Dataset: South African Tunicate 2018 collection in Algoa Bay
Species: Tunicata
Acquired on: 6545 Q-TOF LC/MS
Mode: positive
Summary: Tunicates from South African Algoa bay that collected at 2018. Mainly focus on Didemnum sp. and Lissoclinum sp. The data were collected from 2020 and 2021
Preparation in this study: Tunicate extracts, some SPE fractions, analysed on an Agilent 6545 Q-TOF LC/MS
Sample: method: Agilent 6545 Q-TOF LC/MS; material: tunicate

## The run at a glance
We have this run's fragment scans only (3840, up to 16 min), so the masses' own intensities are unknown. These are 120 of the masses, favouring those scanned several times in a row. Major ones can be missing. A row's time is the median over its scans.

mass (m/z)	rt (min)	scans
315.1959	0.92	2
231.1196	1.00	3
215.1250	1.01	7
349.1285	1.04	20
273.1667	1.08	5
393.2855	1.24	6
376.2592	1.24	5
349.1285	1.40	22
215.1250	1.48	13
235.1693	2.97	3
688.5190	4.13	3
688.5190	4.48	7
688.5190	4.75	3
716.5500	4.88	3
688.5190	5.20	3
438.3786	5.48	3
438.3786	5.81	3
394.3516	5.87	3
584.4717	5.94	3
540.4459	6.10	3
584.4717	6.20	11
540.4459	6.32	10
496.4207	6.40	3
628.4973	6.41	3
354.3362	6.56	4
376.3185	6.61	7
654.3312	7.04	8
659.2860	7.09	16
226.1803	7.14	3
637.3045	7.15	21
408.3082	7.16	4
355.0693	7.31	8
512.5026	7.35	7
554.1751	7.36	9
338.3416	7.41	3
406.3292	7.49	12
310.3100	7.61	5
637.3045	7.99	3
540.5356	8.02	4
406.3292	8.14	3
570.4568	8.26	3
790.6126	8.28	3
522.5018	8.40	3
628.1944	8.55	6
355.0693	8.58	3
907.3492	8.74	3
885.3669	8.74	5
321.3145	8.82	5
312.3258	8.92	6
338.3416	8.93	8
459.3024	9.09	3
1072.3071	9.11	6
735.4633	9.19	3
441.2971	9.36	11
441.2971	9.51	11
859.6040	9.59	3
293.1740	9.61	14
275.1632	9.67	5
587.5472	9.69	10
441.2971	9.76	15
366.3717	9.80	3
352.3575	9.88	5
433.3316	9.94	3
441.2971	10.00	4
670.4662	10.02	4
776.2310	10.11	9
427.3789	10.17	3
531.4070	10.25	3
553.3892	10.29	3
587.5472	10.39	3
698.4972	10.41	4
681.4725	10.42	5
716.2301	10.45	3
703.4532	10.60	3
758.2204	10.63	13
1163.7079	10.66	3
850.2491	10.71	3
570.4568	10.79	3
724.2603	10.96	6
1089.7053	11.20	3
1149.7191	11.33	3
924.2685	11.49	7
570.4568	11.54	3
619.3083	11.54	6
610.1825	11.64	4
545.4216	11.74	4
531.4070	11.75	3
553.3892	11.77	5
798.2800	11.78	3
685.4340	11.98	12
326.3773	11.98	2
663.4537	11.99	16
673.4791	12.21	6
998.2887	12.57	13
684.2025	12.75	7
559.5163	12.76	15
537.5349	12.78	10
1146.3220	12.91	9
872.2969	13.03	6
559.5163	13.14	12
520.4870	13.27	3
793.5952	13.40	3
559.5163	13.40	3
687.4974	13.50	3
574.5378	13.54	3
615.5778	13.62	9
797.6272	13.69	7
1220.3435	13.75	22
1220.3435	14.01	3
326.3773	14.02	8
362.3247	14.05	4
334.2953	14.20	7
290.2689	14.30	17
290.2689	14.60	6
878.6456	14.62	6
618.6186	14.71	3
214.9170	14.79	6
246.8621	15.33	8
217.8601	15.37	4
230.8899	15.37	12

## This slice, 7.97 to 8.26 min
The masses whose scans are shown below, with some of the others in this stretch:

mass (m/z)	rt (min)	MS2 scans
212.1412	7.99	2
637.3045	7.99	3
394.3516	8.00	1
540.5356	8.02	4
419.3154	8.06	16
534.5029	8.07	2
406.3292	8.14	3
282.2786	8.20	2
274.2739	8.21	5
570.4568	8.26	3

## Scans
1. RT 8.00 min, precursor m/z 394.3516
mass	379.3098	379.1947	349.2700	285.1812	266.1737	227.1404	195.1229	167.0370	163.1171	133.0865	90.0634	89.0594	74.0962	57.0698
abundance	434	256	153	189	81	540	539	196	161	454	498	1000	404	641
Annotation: Fragments with one fitting formula: 133.0865 C6H13O3+, 89.0594 C4H9O2+, 74.0962 C4H12N+, 57.0698 C4H9+. Often a marker: 133.0865 (polyethylene glycol unit), 89.0594 (polyethylene glycol unit); isomers are possible. No confident formula. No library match.

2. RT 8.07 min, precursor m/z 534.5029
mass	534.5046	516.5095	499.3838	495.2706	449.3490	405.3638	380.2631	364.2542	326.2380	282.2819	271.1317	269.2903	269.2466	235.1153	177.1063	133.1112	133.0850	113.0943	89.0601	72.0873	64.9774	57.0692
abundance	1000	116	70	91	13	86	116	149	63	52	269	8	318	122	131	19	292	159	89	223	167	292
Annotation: Fragments with one fitting formula: 89.0601 C4H9O2+, 57.0692 C4H9+. Often a marker: 89.0601 (polyethylene glycol unit); isomers are possible. No confident formula. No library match.

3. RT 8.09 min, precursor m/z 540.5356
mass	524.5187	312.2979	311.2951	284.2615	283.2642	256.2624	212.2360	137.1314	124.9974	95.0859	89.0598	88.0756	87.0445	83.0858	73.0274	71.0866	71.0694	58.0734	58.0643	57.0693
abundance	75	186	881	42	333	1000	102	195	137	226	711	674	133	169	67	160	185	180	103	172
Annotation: Ion formula probably C34H70NO3+. (p = 0.78).
Fragment ions:
311.2951 C20H39O2+
283.2642 C18H35O2+
256.2624 C16H34NO+
212.2360 C14H30N+
95.0859 C7H11+
88.0756 C4H10NO+
87.0445 C4H7O2+
83.0858 C6H11+
73.0274 C3H5O2+
58.0643 C3H8N+
57.0693 C4H9+

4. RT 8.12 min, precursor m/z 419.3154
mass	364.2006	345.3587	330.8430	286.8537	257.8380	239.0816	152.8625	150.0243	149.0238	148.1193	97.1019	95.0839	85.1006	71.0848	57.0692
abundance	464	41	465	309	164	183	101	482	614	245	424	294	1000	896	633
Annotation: [M+H]+ of C26H42O4; a weak lead is Maxacalcitol, C=C1C(=CC=C2CCCC3(C)C2CCC3C(C)OCCC(C)(C)O)CC(O)CC1O or something close to it. (p = 0.61). Likely class: Benzene and substituted derivatives.
Chance of each structure for C26H42O4 [M+H]+:
Maxacalcitol, C=C1C(=CC=C2CCCC3(C)C2CCC3C(C)OCCC(C)(C)O)CC(O)CC1O 0.44
Diisononyl phthalate, CC(C)CCCCCCOC(=O)c1ccccc1C(=O)OCCCCCCC(C)C 0.11
Dinonyl phthalate, CCCCCCCCCOC(=O)c1ccccc1C(=O)OCCCCCCCCC 0.04
none of these 0.41
Fragment ions:
149.0238 C8H5O3+
97.1019 C7H13+
85.1006 C6H13+
71.0848 C5H11+
57.0692 C4H9+

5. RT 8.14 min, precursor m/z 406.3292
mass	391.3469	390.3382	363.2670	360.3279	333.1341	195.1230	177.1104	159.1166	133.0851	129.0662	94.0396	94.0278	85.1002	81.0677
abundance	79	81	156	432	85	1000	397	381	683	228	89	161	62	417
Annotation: Fragments with one fitting formula: 159.1166 C12H15+, 94.0396 C4H4N3+, 85.1002 C6H13+. No confident formula. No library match.

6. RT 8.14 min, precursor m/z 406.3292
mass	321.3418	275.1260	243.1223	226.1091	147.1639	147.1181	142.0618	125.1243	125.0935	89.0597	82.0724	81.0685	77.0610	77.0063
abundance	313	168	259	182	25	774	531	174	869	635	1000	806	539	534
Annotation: Ion formula probably C23H45NNaO3+.

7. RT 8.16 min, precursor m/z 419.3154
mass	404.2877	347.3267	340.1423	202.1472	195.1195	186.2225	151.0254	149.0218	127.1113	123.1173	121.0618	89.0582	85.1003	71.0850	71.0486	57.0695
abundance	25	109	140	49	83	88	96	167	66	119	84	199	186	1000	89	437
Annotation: C26H43O4+; most likely C26H42O4 as [M+H]+. No structure assigned. (p = 0.95).
Chance of each structure for C26H42O4 [M+H]+:
Maxacalcitol, C=C1C(=CC=C2CCCC3(C)C2CCC3C(C)OCCC(C)(C)O)CC(O)CC1O 0.44
Diisononyl phthalate, CC(C)CCCCCCOC(=O)c1ccccc1C(=O)OCCCCCCC(C)C 0.11
Bis(3,5,5-trimethylhexyl) phthalate, CC(CCOC(=O)c1ccccc1C(=O)OCCC(C)CC(C)(C)C)CC(C)(C)C 0.04
none of these 0.41
Fragment ions:
127.1113 C8H15O+
123.1173 C9H15+
85.1003 C6H13+
71.0850 C5H11+
71.0486 C4H7O+
57.0695 C4H9+

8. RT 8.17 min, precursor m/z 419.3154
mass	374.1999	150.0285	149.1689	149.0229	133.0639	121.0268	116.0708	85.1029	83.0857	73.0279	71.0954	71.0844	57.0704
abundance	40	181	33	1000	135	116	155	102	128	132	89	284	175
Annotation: C26H43O4+; most likely C26H42O4 as [M+H]+. No structure assigned. A better scan would help confirm this. (p = 0.88).
Chance of each structure for C26H42O4 [M+H]+:
Maxacalcitol, C=C1C(=CC=C2CCCC3(C)C2CCC3C(C)OCCC(C)(C)O)CC(O)CC1O 0.39
Diisononyl phthalate, CC(C)CCCCCCOC(=O)c1ccccc1C(=O)OCCCCCCC(C)C 0.09
Bis(3,5,5-trimethylhexyl) phthalate, CC(CCOC(=O)c1ccccc1C(=O)OCCC(C)CC(C)(C)C)CC(C)(C)C 0.04
none of these 0.48
Fragment ions:
149.0229 C8H5O3+
133.0639 C9H9O+
83.0857 C6H11+
73.0279 C3H5O2+
57.0704 C4H9+

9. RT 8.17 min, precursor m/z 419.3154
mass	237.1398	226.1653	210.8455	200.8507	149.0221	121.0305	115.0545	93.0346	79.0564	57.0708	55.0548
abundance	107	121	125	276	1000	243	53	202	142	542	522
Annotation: C26H43O4+; most likely C26H42O4 as [M+H]+. No structure assigned.

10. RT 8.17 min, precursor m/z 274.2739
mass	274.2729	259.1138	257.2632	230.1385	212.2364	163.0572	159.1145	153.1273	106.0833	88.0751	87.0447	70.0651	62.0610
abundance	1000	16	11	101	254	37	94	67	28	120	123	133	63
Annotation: The ion is C16H36NO2+. (p = 0.91).
Fragment ions:
274.2729 precursor
212.2364 C14H30N+ (C2H6O2 lost)
88.0751 C4H10NO+
87.0447 C4H7O2+
70.0651 C4H8N+

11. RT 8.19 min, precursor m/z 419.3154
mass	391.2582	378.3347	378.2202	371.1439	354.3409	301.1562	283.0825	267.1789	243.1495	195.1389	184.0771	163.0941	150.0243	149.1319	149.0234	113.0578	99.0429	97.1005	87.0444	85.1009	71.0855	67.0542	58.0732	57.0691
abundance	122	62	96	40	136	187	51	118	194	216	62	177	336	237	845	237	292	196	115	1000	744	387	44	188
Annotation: C26H43O4+; most likely C26H42O4 as [M+H]+. No structure assigned. (p = 0.71). Likely class: Benzene and substituted derivatives.
Chance of each structure for C26H42O4 [M+H]+:
Maxacalcitol, C=C1C(=CC=C2CCCC3(C)C2CCC3C(C)OCCC(C)(C)O)CC(O)CC1O 0.44
Octyl decyl phthalate, CCCCCCCCCCOC(=O)c1ccccc1C(=O)OCCCCCCCC 0.04
Diisononyl phthalate, CC(C)CCCCCCOC(=O)c1ccccc1C(=O)OCCCCCCC(C)C 0.04
none of these 0.48
Fragment ions:
195.1389 C12H19O2+
149.1319 C11H17+
149.0234 C8H5O3+
97.1005 C7H13+
87.0444 C4H7O2+
85.1009 C6H13+
71.0855 C5H11+
67.0542 C5H7+
57.0691 C4H9+

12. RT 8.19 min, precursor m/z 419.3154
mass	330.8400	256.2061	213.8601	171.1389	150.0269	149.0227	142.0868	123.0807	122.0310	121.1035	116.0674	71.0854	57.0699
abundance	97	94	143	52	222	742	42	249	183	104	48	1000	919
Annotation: [M+H]+ of C26H42O4; a weak lead is Diisononyl phthalate, CC(C)CCCCCCOC(=O)c1ccccc1C(=O)OCCCCCCC(C)C or something close to it. (p = 0.56). Likely class: Benzene and substituted derivatives.
Fragment ions:
149.0227 C8H5O3+
123.0807 C8H11O+
71.0854 C5H11+
57.0699 C4H9+

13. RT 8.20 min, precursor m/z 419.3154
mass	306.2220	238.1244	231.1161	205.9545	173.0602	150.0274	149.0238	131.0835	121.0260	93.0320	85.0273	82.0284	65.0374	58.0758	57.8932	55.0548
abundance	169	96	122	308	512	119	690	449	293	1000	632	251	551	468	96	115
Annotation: C26H43O4+; most likely C26H42O4 as [M+H]+. No structure assigned. Some main peaks are unassigned, so the spectrum may be mixed.

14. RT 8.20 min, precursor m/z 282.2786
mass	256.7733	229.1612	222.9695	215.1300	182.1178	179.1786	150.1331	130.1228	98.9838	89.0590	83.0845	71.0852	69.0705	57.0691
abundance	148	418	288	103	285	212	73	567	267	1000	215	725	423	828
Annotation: C18H36NO+; most likely C18H35NO as [M+H]+. No structure assigned. (p = 0.73).
Fragment ions:
179.1786 C13H23+
130.1228 C7H16NO+
83.0845 C6H11+
71.0852 C5H11+
69.0705 C5H9+
57.0691 C4H9+

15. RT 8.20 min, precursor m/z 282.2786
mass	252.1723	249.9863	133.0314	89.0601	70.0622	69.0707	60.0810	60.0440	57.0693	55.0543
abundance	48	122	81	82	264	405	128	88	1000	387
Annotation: The ion is C18H36NO+. (p = 0.99).
Fragment ions:
69.0707 C5H9+
60.0810 C3H10N+
60.0440 C2H6NO+
57.0693 C4H9+
55.0543 C4H7+

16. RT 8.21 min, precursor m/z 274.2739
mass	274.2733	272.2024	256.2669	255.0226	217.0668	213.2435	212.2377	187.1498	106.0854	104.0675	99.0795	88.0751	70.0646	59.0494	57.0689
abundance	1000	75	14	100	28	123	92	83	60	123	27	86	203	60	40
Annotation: C16H36NO2+; most likely C16H35NO2 as [M+H]+. No structure assigned. (p = 0.93).
Chance of each structure:
Lauryldiethanolamine, CCCCCCCCCCCCN(CCO)CCO as [M+H]+ 0.44
Palmitic acid, CCCCCCCCCCCCCCCC(=O)O as [M+NH4]+ 0.12
none of these 0.44
Fragment ions:
274.2733 precursor
212.2377 C14H30N+ (C2H6O2 lost)
106.0854 C4H12NO2+
99.0795 C6H11O+
88.0751 C4H10NO+
70.0646 C4H8N+
59.0494 C3H7O+
57.0689 C4H9+

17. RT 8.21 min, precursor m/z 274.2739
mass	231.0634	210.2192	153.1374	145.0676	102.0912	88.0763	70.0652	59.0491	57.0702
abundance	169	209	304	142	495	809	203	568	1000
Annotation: The ion is C16H36NO2+. (p = 0.99).
Chance of each structure:
Lauryldiethanolamine, CCCCCCCCCCCCN(CCO)CCO as [M+H]+ 0.20
2-[2-ethyldecyl(2-hydroxyethyl)amino]ethanol, CCCCCCCCC(CC)CN(CCO)CCO as [M+H]+ 0.05
Palmitic acid, CCCCCCCCCCCCCCCC(=O)O as [M+NH4]+ 0.04
none of these 0.71
Fragment ions:
102.0912 C5H12NO+
88.0763 C4H10NO+
70.0652 C4H8N+
59.0491 C3H7O+
57.0702 C4H9+

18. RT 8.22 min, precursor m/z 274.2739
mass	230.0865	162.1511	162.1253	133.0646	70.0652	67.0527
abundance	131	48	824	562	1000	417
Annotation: Ion formula probably C16H36NO2+.

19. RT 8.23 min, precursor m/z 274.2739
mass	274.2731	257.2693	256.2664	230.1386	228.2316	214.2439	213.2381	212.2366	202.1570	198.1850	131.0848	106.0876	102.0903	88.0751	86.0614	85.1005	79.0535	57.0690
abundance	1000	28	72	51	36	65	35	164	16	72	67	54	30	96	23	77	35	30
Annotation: [M+H]+ of C16H35NO2; a weak lead is Lauryldiethanolamine, CCCCCCCCCCCCN(CCO)CCO or something close to it. (p = 0.54). Likely class: Organonitrogen compounds.
Fragment ions:
274.2731 precursor
228.2316 C14H30NO+ (C2H6O lost)
212.2366 C14H30N+ (C2H6O2 lost)
102.0903 C5H12NO+
88.0751 C4H10NO+
85.1005 C6H13+
79.0535 C6H7+
57.0690 C4H9+

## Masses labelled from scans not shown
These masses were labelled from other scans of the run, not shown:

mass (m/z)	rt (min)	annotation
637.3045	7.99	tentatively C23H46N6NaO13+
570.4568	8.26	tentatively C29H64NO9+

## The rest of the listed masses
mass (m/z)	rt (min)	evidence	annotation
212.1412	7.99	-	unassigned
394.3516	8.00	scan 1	unassigned
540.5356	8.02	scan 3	tentatively C34H70NO3+
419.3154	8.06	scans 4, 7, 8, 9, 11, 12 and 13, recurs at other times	tentatively Maxacalcitol or an isomer, C26H42O4 [M+H]+ (perhaps background, or a peak's tail)
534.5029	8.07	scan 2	unassigned
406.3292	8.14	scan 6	tentatively C23H45NNaO3+
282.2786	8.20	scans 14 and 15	probably C18H35NO [M+H]+
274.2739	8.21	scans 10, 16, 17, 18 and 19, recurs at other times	tentatively Lauryldiethanolamine or an isomer, C16H35NO2 [M+H]+, usually a lab contaminant (perhaps background, or a peak's tail)